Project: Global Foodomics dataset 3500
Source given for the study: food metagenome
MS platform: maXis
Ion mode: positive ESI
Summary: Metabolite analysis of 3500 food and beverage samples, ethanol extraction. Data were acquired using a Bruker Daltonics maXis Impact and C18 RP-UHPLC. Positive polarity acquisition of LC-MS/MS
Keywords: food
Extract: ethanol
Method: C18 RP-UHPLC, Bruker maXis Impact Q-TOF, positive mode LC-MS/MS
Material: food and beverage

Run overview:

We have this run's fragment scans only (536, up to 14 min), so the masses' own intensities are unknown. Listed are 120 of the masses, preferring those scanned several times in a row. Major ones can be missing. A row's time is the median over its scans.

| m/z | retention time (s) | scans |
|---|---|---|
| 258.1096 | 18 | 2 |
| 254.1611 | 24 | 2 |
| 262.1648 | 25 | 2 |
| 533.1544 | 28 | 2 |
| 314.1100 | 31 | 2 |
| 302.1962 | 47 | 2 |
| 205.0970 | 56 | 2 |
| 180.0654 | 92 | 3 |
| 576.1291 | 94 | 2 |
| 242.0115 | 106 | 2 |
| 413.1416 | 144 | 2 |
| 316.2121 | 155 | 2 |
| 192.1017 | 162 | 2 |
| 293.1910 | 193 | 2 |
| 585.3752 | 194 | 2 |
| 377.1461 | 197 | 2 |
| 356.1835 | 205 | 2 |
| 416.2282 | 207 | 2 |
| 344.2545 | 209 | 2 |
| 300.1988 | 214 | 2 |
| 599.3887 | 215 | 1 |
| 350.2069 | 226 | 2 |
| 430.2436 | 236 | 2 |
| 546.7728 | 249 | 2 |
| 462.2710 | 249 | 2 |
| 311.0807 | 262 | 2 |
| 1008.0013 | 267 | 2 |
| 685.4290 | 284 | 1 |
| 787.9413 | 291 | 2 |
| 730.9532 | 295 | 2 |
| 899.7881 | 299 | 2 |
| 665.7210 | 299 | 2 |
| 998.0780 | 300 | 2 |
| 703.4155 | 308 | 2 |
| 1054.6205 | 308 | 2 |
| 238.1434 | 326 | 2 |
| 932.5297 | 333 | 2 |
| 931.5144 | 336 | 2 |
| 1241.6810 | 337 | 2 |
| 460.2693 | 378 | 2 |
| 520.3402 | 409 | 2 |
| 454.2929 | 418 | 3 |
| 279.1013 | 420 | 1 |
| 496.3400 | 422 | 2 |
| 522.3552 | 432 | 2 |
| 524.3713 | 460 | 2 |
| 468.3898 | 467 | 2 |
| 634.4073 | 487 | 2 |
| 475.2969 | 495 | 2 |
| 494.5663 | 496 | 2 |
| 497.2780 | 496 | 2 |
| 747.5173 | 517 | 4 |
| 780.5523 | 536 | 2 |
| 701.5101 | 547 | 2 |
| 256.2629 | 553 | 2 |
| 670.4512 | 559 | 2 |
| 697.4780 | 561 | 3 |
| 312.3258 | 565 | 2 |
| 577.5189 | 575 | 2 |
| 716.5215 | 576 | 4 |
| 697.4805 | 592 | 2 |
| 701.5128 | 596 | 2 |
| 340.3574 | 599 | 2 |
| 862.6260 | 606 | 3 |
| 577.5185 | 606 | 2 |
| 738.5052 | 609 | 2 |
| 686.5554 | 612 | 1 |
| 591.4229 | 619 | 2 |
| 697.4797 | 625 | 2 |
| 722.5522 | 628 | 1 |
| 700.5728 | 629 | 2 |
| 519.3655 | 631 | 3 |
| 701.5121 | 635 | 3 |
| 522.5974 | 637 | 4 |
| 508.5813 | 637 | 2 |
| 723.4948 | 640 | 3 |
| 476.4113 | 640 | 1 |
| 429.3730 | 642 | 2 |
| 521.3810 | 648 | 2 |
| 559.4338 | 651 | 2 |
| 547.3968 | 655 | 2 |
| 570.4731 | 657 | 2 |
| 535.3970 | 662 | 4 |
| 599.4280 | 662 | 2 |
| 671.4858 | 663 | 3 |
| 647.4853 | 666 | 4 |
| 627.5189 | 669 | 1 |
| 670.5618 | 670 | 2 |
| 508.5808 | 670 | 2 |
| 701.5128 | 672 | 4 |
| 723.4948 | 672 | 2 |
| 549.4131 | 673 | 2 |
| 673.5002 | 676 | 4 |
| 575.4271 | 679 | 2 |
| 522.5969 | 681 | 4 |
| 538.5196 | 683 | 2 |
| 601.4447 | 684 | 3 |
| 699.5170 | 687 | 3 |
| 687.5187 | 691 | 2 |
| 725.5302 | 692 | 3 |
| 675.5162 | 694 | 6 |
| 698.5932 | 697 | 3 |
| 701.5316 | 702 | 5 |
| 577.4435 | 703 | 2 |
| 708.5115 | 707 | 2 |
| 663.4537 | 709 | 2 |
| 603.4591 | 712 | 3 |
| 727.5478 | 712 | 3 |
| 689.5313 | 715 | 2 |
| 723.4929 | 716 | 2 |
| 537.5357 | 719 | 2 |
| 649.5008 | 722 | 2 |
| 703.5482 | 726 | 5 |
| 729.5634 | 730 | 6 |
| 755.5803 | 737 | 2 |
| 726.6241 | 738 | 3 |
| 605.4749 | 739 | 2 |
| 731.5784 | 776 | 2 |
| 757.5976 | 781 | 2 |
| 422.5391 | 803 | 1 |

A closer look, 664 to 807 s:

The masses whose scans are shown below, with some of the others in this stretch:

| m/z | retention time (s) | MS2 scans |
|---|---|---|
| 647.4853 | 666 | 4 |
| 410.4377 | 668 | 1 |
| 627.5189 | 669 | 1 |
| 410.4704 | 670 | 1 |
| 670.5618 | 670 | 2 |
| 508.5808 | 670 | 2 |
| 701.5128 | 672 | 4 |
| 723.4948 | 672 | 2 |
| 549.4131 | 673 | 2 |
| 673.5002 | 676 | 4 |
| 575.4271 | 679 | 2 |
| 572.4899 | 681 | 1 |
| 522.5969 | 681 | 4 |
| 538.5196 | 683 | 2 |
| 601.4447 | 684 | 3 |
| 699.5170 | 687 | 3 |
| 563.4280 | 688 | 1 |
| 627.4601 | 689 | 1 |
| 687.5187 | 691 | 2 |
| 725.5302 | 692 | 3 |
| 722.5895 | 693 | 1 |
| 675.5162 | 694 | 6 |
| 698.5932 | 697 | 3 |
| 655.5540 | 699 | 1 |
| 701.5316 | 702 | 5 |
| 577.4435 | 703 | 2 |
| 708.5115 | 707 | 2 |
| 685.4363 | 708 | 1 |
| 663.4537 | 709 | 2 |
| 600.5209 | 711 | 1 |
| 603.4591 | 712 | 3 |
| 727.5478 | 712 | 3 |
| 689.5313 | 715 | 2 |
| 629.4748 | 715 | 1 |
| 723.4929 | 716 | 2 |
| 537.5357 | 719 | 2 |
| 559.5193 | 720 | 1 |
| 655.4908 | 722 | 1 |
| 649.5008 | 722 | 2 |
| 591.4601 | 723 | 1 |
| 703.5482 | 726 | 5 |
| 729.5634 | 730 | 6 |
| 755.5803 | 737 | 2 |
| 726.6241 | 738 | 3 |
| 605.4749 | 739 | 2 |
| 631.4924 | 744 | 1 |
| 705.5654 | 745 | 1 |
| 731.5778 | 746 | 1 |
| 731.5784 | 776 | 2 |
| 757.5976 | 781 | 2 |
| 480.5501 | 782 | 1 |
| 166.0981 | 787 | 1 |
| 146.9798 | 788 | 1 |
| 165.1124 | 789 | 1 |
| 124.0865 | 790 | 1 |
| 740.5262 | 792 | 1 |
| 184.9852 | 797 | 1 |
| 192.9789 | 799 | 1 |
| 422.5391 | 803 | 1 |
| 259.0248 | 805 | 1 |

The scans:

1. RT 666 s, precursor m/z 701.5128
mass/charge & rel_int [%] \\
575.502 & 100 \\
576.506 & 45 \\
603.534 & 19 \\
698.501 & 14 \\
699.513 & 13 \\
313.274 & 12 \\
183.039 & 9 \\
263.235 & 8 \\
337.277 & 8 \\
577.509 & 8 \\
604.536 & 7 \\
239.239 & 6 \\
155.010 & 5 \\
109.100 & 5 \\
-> [M+H]+ of C39H73O8P; a weak lead is CCCCCC=CCC=CCCCCCCCC(=O)OCC(COP(=O)(O)OCC)OC(=O)CCCCCCCCCCCCCCC or something close to it. This scan alone may not settle the call. (p = 0.52).
Assigned peaks:
  m/z 155.010 C3H8O5P+
  m/z 263.235 C18H31O+
  m/z 313.274 C19H37O3+
  m/z 575.502 C37H67O4+ loss of C2H7O4P
  m/z 603.534 C39H71O4+ loss of H3PO4

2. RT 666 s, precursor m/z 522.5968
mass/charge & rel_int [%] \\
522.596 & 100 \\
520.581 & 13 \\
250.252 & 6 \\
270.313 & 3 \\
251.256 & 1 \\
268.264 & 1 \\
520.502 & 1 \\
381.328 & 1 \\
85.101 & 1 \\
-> Composition C36H76N+; not identified further.

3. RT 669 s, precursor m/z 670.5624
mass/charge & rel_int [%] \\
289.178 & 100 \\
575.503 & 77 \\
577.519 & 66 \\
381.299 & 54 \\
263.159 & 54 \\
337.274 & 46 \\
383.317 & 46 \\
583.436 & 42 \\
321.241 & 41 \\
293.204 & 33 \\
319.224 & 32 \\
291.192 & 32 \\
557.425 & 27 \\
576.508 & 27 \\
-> Best ion formula, uncertain: C39H76NO7+. (p = 0.69).
Assigned peaks:
  m/z 289.178 C18H25O3+
  m/z 319.224 C20H31O3+
  m/z 321.241 C20H33O3+
  m/z 337.274 C21H37O3+
  m/z 381.299 C23H41O4+
  m/z 575.503 C37H67O4+
  m/z 577.519 C37H69O4+ loss of C2H7NO3

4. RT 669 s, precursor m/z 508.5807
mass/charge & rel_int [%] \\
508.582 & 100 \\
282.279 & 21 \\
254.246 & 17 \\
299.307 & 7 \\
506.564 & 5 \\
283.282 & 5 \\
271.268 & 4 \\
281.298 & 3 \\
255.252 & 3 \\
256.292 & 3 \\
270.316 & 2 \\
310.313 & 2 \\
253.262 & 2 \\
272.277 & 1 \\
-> Best ion formula, uncertain: C35H74N+. This scan alone may not settle the call.

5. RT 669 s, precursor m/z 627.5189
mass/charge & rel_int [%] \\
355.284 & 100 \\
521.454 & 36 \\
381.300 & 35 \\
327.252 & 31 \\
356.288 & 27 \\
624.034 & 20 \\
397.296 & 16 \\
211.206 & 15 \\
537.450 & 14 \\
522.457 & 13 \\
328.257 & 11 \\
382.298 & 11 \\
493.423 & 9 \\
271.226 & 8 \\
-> Best ion formula, uncertain: C37H71O7+.
Assigned peaks:
  m/z 271.226 C16H31O3+
  m/z 327.252 C19H35O4+
  m/z 355.284 C21H39O4+
  m/z 381.300 C23H41O4+
  m/z 493.423 C31H57O4+ loss of C6H14O3
  m/z 521.454 C33H61O4+ loss of C4H10O3
  m/z 537.450 C33H61O5+ loss of C4H10O2

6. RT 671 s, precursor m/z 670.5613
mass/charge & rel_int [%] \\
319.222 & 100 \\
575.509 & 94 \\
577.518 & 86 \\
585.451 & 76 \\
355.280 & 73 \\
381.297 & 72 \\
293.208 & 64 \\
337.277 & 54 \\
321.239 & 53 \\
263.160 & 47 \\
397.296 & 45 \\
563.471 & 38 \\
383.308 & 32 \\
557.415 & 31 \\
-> Best ion formula, uncertain: C39H76NO7+. This scan alone may not settle the call. Some main peaks are unassigned, so the spectrum may be mixed.

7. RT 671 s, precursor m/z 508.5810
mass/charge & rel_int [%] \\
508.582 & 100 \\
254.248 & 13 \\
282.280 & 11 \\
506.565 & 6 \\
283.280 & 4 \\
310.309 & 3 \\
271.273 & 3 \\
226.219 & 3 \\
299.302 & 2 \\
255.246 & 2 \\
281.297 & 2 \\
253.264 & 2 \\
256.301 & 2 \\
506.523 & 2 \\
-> Best ion formula, uncertain: C35H74N+. This scan alone may not settle the call.

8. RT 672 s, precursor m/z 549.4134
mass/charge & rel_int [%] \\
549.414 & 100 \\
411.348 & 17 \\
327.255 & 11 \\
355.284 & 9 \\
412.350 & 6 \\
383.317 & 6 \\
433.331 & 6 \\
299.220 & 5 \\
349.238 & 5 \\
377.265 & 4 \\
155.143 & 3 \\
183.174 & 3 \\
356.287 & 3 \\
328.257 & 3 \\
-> Composition C31H58NaO6+; not identified further. This scan alone may not settle the call.

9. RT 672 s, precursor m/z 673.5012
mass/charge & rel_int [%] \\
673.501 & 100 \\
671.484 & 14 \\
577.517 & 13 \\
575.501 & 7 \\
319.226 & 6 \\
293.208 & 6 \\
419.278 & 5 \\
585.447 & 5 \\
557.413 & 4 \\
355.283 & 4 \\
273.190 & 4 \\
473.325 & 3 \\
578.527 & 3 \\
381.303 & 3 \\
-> Best ion formula, uncertain: C39H70NaO7+. This scan alone may not settle the call. (p = 0.74).
Assigned peaks:
  m/z 293.208 C16H30NaO3+
  m/z 319.226 C20H31O3+
  m/z 419.278 C25H39O5+
  m/z 473.325 C27H46NaO5+
  m/z 557.413 C33H58NaO5+ loss of C6H12O2
  m/z 673.501 C39H70NaO7+ precursor

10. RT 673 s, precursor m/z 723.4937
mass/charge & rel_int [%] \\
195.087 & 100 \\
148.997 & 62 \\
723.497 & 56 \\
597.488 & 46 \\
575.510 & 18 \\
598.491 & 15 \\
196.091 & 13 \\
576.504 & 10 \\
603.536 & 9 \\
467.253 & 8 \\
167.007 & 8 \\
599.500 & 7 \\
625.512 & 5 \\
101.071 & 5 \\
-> Comes out with scan 1, and together they fit one molecule, C39H73O8P, as [M+H]+ there and [M+Na]+ here. From this scan alone: Composition C41H72O8P+; not identified further. This scan alone may not settle the call.

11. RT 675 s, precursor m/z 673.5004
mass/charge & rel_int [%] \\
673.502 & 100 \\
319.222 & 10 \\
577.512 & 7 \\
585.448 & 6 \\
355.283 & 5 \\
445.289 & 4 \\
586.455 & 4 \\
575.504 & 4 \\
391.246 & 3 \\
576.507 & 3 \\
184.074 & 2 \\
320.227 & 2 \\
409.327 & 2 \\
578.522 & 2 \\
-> Best ion formula, uncertain: C39H70NaO7+.
Assigned peaks:
  m/z 319.222 C18H32NaO3+
  m/z 355.283 C21H39O4+
  m/z 409.327 C23H46NaO4+
  m/z 575.504 C37H67O4+ loss of C2H3NaO3
  m/z 673.502 C39H70NaO7+ precursor

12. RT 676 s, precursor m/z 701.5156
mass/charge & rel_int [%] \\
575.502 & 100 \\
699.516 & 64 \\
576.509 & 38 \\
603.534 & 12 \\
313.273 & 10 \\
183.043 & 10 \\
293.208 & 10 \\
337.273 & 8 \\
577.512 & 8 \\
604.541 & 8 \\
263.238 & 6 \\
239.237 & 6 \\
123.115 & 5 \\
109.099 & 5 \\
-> [M+H]+ of C39H73O8P; a weak lead is CCCCCC=CCC=CCCCCCCCC(=O)OCC(COP(=O)(O)OCC)OC(=O)CCCCCCCCCCCCCCC or something close to it. (p = 0.52).
Assigned peaks:
  m/z 183.043 C12H7O2+
  m/z 239.237 C16H31O+
  m/z 263.238 C18H31O+
  m/z 313.273 C19H37O3+
  m/z 337.273 C21H37O3+
  m/z 575.502 C37H67O4+ loss of C2H7O4P
  m/z 603.534 C39H71O4+ loss of H3PO4

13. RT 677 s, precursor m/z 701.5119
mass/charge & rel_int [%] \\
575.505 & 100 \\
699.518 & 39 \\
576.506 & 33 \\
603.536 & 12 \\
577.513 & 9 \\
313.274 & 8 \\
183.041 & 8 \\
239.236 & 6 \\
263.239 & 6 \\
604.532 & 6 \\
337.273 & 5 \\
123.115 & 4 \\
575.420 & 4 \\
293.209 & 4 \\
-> Composition C39H74O8P+; not identified further. This scan alone may not settle the call.

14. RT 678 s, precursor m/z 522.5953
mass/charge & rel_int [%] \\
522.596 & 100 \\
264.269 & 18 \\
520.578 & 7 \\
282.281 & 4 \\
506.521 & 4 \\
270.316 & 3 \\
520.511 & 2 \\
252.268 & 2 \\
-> Composition C36H76N+; not identified further. This scan alone may not settle the call.

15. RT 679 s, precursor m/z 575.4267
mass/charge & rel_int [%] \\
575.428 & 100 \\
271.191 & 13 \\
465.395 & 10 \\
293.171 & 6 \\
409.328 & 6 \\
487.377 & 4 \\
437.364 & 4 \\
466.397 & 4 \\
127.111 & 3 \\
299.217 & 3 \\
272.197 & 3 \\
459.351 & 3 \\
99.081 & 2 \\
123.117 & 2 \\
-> Ion C33H60NaO6+, likely [M+Na]+ of C33H60O6; structure open. (p = 0.97). Class: Glycerolipids.
Assigned peaks:
  m/z 123.117 C9H15+
  m/z 127.111 C8H15O+
  m/z 271.191 C15H27O4+
  m/z 293.171 C15H26NaO4+
  m/z 409.328 C23H46NaO4+ loss of C10H14O2
  m/z 437.364 C27H49O4+ loss of C6H11NaO2
  m/z 575.428 C33H60NaO6+ precursor

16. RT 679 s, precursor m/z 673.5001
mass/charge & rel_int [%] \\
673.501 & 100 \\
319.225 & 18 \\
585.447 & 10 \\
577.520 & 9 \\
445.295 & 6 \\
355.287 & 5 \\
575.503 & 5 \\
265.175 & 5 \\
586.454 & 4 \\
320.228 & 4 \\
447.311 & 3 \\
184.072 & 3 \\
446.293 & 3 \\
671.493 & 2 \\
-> Best ion formula, uncertain: C39H70NaO7+.
Assigned peaks:
  m/z 447.311 C27H43O5+
  m/z 575.503 C37H67O4+ loss of C2H3NaO3
  m/z 577.520 C37H69O4+ loss of C2HNaO3
  m/z 586.454 C35H63NaO5+•
  m/z 673.501 C39H70NaO7+ precursor

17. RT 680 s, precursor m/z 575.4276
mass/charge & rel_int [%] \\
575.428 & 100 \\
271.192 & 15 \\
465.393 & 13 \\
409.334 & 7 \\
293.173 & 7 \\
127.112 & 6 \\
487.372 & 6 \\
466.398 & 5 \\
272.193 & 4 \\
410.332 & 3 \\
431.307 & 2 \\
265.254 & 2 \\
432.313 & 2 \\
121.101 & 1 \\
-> Composition C33H60NaO6+; not identified further. (p = 0.97). Class: Glycerolipids. This scan alone may not settle the call.
Assigned peaks:
  m/z 121.101 C9H13+
  m/z 127.112 C8H15O+
  m/z 293.173 C17H25O4+
  m/z 465.393 C29H53O4+ loss of C4H7NaO2
  m/z 487.372 C29H52NaO4+ loss of C4H8O2

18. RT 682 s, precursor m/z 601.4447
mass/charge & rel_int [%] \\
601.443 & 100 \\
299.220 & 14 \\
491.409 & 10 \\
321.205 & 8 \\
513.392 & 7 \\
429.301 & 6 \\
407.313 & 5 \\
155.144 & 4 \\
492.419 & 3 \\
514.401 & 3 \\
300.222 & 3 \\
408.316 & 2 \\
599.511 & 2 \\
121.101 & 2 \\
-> Best ion formula, uncertain: C35H62NaO6+.
Assigned peaks:
  m/z 121.101 C9H13+
  m/z 321.205 C19H29O4+
  m/z 491.409 C31H55O4+ loss of C4H7NaO2
  m/z 514.401 C33H54O4+•
  m/z 601.443 C35H62NaO6+ precursor

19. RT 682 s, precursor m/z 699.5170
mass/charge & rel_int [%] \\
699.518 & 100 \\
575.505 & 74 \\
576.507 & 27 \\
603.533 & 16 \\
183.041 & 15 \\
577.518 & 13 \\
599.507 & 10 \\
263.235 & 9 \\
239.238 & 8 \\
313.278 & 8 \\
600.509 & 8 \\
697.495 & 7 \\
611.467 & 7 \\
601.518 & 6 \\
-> Best ion formula, uncertain: C41H72NaO7+.

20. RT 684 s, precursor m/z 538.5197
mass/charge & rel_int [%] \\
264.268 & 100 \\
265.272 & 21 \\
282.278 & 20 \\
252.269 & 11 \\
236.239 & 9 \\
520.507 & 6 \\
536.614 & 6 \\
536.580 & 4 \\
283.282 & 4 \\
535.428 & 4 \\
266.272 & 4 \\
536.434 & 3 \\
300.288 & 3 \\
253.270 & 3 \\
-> Cer 18:1;O2/16:0, C34H67NO3, [M+H]+; ceramide by its class-specific fragments.
Assigned peaks:
  m/z 252.269 C17H34N+
  m/z 264.268 C18H34N+
  m/z 282.278 C18H36NO+
  m/z 520.507 C34H66NO2+ loss of H2O

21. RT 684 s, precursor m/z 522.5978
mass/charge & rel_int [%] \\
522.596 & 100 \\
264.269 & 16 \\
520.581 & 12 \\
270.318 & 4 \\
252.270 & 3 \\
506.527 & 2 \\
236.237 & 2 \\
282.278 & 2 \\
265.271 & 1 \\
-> Best ion formula, uncertain: C36H76N+.

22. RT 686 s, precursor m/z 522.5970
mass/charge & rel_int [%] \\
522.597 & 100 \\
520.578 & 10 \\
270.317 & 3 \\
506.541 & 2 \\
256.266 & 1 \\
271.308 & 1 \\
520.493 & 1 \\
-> Composition C36H76N+; not identified further.

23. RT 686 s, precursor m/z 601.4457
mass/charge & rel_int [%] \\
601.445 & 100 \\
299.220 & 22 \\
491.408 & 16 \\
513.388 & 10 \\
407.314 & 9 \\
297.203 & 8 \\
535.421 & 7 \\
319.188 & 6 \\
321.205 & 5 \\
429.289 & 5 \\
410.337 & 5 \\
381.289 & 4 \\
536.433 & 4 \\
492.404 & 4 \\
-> Best ion formula, uncertain: C35H62NaO6+.
Assigned peaks:
  m/z 297.203 C15H30NaO4+
  m/z 319.188 C17H28NaO4+
  m/z 321.205 C19H29O4+
  m/z 407.314 C25H43O4+ loss of C10H19NaO2
  m/z 513.388 C31H54NaO4+ loss of C4H8O2
  m/z 601.445 C35H62NaO6+ precursor

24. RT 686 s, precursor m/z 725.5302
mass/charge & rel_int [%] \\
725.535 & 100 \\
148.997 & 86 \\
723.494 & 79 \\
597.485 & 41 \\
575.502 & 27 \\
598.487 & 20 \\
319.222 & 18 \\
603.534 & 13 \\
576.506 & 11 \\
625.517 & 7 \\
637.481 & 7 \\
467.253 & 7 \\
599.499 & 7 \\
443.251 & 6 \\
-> Best ion formula, uncertain: C43H74NaO7+. This scan alone may not settle the call.

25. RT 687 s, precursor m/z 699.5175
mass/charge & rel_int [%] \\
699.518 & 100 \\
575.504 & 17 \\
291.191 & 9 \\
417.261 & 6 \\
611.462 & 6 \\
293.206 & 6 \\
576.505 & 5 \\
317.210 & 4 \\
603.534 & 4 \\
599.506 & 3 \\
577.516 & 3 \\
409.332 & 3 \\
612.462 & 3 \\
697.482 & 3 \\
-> Unknown.

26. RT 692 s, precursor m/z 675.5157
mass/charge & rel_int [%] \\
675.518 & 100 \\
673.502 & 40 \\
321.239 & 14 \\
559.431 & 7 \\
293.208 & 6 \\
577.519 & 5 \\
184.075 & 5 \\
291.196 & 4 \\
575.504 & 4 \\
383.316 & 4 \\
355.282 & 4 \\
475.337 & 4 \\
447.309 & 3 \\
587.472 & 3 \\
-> Best ion formula, uncertain: C39H72NaO7+. This scan alone may not settle the call.

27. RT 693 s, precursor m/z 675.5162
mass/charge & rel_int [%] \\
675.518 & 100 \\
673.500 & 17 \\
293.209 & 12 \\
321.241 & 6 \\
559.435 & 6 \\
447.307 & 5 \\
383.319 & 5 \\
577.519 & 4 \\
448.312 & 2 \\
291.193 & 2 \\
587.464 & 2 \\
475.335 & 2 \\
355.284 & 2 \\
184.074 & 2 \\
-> Composition C39H72NaO7+; not identified further. (p = 0.91). Class: Glycerolipids.
Assigned peaks:
  m/z 291.193 C16H28NaO3+
  m/z 355.284 C21H39O4+
  m/z 447.307 C25H44NaO5+
  m/z 577.519 C37H69O4+ loss of C2H3NaO3
  m/z 675.518 C39H72NaO7+ precursor

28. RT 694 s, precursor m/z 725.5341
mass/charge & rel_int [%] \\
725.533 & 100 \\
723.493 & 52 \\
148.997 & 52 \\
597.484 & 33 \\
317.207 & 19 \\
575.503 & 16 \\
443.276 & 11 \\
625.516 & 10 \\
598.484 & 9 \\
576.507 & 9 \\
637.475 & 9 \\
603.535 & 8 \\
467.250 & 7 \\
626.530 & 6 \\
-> Best ion formula, uncertain: C43H74NaO7+. This scan alone may not settle the call.

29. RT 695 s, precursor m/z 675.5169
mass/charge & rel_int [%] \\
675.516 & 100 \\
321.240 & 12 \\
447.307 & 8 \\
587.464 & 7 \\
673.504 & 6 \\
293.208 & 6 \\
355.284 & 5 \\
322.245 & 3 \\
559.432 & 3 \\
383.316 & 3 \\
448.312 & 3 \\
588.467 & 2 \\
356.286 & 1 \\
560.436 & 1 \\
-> Best ion formula, uncertain: C39H72NaO7+.
Assigned peaks:
  m/z 293.208 C16H30NaO3+
  m/z 321.240 C18H34NaO3+
  m/z 355.284 C21H39O4+
  m/z 383.316 C23H43O4+
  m/z 447.307 C25H44NaO5+
  m/z 559.432 C33H60NaO5+ loss of C6H12O2
  m/z 675.516 C39H72NaO7+ precursor

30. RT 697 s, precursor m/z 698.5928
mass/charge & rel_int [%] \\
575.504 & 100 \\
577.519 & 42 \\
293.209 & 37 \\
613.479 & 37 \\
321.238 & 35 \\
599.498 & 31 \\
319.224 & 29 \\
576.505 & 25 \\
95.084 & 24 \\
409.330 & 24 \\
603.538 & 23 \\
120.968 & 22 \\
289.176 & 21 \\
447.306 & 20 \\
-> Unknown.

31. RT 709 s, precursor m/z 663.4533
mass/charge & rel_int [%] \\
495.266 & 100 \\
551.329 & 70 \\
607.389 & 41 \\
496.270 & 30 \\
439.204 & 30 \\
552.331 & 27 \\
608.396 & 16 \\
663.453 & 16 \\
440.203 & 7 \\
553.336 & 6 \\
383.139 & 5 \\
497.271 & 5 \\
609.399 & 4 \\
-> C42H63O4P, seen as [M+H]+. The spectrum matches Tris(2,4-di-tert-butylphenyl)phosphate, CC(C)(C)c1ccc(OP(=O)(Oc2ccc(C(C)(C)C)cc2C(C)(C)C)Oc2ccc(C(C)(C)C)cc2C(C)(C)C)c(C(C)(C)C)c1 (MSI level 2).
Assigned peaks:
  m/z 383.139 C22H24O4P+
  m/z 439.204 C26H32O4P+
  m/z 495.266 C30H40O4P+ loss of C12H24
  m/z 551.329 C34H48O4P+ loss of C8H16
  m/z 607.389 C38H56O4P+ loss of C4H8
  m/z 608.396 C38H57O4P+•
  m/z 663.453 C42H64O4P+ precursor

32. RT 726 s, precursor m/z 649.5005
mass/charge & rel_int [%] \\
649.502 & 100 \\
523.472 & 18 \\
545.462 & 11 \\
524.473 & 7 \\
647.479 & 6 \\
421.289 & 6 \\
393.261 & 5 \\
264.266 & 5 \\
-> Best ion formula, uncertain: C37H70NaO7+. This scan alone may not settle the call.

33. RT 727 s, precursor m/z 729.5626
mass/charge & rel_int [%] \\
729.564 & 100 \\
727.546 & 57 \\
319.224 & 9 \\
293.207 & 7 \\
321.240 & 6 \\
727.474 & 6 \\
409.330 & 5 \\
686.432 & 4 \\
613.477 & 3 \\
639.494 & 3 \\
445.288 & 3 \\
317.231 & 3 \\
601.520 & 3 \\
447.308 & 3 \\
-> Best ion formula, uncertain: C43H78NaO7+. This scan alone may not settle the call.

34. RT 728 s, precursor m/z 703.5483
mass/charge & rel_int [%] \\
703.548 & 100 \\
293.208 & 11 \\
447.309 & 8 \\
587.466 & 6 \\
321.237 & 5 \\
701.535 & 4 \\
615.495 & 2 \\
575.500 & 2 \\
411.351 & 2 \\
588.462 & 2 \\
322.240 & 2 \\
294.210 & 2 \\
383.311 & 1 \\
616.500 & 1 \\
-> Best ion formula, uncertain: C41H76NaO7+.
Assigned peaks:
  m/z 293.208 C16H30NaO3+
  m/z 383.311 C21H44NaO4+
  m/z 447.309 C25H44NaO5+
  m/z 587.466 C35H64NaO5+ loss of C6H12O2
  m/z 703.548 C41H76NaO7+ precursor

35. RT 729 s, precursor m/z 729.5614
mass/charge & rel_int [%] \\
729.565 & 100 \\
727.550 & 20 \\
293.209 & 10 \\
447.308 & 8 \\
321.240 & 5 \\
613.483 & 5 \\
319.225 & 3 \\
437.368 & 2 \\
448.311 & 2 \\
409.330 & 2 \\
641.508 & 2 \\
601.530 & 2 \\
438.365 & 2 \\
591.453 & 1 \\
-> Best ion formula, uncertain: C43H78NaO7+. This scan alone may not settle the call.

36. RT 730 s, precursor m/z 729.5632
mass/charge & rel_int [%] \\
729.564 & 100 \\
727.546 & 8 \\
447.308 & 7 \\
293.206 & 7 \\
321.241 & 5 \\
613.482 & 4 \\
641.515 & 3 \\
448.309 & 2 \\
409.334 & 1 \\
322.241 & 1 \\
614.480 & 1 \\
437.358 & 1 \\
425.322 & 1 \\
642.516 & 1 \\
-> Best ion formula, uncertain: C43H78NaO7+. (p = 0.87).
Assigned peaks:
  m/z 321.241 C20H33O3+
  m/z 425.322 C23H46NaO5+
  m/z 437.358 C25H50NaO4+
  m/z 613.482 C37H66NaO5+ loss of C6H12O2
  m/z 641.515 C41H69O5+
  m/z 729.564 C43H78NaO7+ precursor

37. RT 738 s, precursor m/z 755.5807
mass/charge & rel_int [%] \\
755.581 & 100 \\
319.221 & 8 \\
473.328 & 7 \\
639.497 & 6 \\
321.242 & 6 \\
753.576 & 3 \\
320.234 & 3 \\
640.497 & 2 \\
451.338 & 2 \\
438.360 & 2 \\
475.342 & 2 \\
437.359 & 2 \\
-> Best ion formula, uncertain: C45H80NaO7+. This scan alone may not settle the call.

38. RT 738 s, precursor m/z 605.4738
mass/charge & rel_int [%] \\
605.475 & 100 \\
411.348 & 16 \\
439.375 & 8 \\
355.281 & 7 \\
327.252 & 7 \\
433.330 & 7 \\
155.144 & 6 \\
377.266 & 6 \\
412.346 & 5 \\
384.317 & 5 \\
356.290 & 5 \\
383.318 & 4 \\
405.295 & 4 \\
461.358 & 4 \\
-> Ion C35H66NaO6+, likely [M+Na]+ of C35H66O6; structure open. (p = 0.91). Class: Glycerolipids. This scan alone may not settle the call.
Assigned peaks:
  m/z 327.252 C19H35O4+
  m/z 355.281 C19H40NaO4+
  m/z 377.266 C21H38NaO4+
  m/z 405.295 C23H42NaO4+
  m/z 411.348 C25H47O4+ loss of C10H19NaO2
  m/z 439.375 C25H52NaO4+ loss of C10H14O2
  m/z 461.358 C27H50NaO4+ loss of C8H16O2
  m/z 605.475 C35H66NaO6+ precursor

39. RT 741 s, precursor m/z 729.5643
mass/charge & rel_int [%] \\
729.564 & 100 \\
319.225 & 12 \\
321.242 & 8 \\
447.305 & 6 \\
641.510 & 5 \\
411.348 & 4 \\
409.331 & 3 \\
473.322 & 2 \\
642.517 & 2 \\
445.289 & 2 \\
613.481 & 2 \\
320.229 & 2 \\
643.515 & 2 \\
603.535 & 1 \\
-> Best ion formula, uncertain: C43H78NaO7+.
Assigned peaks:
  m/z 321.242 C20H33O3+
  m/z 409.331 C25H45O4+
  m/z 411.348 C25H47O4+
  m/z 445.289 C25H42NaO5+
  m/z 447.305 C25H44NaO5+
  m/z 473.322 C27H46NaO5+
  m/z 603.535 C39H71O4+ loss of C4H7NaO3
  m/z 613.481 C37H66NaO5+ loss of C6H12O2
  m/z 729.564 C43H78NaO7+ precursor

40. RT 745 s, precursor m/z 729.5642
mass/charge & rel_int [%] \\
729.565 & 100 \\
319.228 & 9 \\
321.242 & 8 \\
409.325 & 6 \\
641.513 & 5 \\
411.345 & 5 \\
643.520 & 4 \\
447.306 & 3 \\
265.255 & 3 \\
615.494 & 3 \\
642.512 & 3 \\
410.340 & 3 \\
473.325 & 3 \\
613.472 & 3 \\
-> Best ion formula, uncertain: C43H78NaO7+. This scan alone may not settle the call.

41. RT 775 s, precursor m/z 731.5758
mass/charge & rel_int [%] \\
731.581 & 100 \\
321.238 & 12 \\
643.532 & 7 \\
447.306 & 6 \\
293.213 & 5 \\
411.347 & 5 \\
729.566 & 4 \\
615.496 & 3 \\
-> Best ion formula, uncertain: C43H80NaO7+.
Assigned peaks:
  m/z 321.238 C18H34NaO3+
  m/z 411.347 C25H47O4+
  m/z 447.306 C25H44NaO5+
  m/z 615.496 C37H68NaO5+ loss of C6H12O2
  m/z 731.581 C43H80NaO7+ precursor

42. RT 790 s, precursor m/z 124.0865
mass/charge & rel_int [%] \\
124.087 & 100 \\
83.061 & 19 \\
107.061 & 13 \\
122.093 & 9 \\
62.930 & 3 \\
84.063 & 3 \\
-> Composition C6H10N3+; not identified further. (p = 1.00).
Assigned peaks:
  m/z 83.061 C4H7N2+ loss of C2H3N
  m/z 107.061 C6H7N2+ loss of NH3
  m/z 124.087 C6H10N3+ precursor

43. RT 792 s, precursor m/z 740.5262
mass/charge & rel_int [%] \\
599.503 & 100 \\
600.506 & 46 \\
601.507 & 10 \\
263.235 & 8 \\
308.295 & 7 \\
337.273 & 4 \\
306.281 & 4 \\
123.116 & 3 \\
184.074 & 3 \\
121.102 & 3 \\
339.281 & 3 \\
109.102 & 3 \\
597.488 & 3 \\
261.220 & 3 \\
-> Fragments are those of a phosphatidylethanolamine. Mass fits PE 36:4, C41H74NO8P, as [M+H]+.
Assigned peaks:
  m/z 263.235 C18H31O+
  m/z 308.295 C20H38NO+
  m/z 337.273 C21H37O3+
  m/z 599.503 C39H67O4+ loss of C2H8NO4P

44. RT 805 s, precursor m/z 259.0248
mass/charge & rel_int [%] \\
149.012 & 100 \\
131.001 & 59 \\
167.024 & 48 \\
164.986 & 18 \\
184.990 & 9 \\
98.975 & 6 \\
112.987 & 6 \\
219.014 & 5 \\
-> Likely metal adduct ion. (p = 0.82)

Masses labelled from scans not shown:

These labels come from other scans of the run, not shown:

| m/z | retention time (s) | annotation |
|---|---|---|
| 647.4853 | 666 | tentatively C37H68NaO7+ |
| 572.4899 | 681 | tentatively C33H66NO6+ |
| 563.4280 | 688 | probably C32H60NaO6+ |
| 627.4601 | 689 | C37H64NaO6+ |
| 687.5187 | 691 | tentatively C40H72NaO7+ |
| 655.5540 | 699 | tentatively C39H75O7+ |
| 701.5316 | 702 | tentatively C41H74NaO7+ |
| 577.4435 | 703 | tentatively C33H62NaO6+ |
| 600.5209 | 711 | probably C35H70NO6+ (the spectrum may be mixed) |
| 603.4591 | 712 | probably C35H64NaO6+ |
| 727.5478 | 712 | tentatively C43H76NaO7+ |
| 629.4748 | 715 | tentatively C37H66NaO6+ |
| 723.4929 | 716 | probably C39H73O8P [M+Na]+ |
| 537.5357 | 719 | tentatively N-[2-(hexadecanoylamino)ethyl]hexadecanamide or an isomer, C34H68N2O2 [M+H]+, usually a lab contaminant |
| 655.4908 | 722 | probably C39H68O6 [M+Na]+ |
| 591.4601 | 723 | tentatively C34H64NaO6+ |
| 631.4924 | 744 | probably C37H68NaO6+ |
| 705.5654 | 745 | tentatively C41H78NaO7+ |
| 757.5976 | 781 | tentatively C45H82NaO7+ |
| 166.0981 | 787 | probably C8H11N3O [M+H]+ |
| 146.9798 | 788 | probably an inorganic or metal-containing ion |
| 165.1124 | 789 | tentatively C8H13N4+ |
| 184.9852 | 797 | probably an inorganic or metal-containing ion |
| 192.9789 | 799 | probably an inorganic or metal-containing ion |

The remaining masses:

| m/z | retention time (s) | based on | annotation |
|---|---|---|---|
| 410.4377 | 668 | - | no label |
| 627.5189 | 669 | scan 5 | tentatively C37H71O7+ |
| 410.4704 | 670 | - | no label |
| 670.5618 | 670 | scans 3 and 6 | tentatively C39H76NO7+ |
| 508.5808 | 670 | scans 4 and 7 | tentatively C35H74N+ |
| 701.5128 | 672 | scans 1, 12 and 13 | tentatively CCCCCC=CCC=CCCCCCCCC(=O)OCC(COP(=O)(O)OCC)OC(=O)CCCCCCCCCCCCCCC or an isomer, C39H73O8P [M+H]+ |
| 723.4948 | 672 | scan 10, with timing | probably C41H72O8P+, though it may just be [M+Na]+ of the molecule that gives 701.5128 (C39H73O8P) |
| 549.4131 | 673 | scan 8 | probably C31H58NaO6+ |
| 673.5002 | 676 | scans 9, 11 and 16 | tentatively C39H70NaO7+ |
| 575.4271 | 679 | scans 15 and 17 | probably C33H60O6 [M+Na]+ |
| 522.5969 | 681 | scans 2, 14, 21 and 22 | probably C36H76N+ |
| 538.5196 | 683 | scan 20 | Cer 18:1;O2/16:0, C34H67NO3 [M+H]+ |
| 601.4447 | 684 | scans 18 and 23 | tentatively C35H62NaO6+ |
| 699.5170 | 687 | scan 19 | tentatively C41H72NaO7+ |
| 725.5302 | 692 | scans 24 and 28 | tentatively C43H74NaO7+ |
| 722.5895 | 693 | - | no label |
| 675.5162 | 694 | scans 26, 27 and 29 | tentatively C39H72NaO7+ |
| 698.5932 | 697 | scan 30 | no label |
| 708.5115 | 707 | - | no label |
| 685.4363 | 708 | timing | probably [M+Na]+ of the molecule that gives 663.4537 (putatively Tris(2,4-di-tert-butylphenyl)phosphate), usually a lab contaminant |
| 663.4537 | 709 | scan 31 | putatively Tris(2,4-di-tert-butylphenyl)phosphate, C42H63O4P [M+H]+, usually a lab contaminant |
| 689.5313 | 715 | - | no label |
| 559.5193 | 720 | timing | probably [M+Na]+ of the molecule that gives 537.5357 (tentatively N-[2-(hexadecanoylamino)ethyl]hexadecanamide or an isomer), usually a lab contaminant |
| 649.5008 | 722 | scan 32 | tentatively C37H70NaO7+ |
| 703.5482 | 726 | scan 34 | tentatively C41H76NaO7+ |
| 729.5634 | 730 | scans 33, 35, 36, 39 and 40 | tentatively C43H78NaO7+ |
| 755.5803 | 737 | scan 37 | tentatively C45H80NaO7+ |
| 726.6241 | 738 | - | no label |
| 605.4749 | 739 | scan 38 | probably C35H66O6 [M+Na]+ |
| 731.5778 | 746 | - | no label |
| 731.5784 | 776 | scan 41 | tentatively C43H80NaO7+ |
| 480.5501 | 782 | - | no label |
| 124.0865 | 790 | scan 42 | C6H10N3+ |
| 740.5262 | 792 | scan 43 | PE 36:4, C41H74NO8P [M+H]+ |
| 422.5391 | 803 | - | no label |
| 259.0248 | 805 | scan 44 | probably a metal adduct ion |

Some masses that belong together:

- At 709 s, 2 masses probably come from one molecule, putatively Tris(2,4-di-tert-butylphenyl)phosphate (C42H63O4P), usually a lab contaminant: 663.4537 [M+H]+ and 685.4363 [M+Na]+.
- At 719 s, 2 masses probably come from one molecule, tentatively N-[2-(hexadecanoylamino)ethyl]hexadecanamide or an isomer (C34H68N2O2), usually a lab contaminant: 537.5357 [M+H]+ and 559.5193 [M+Na]+.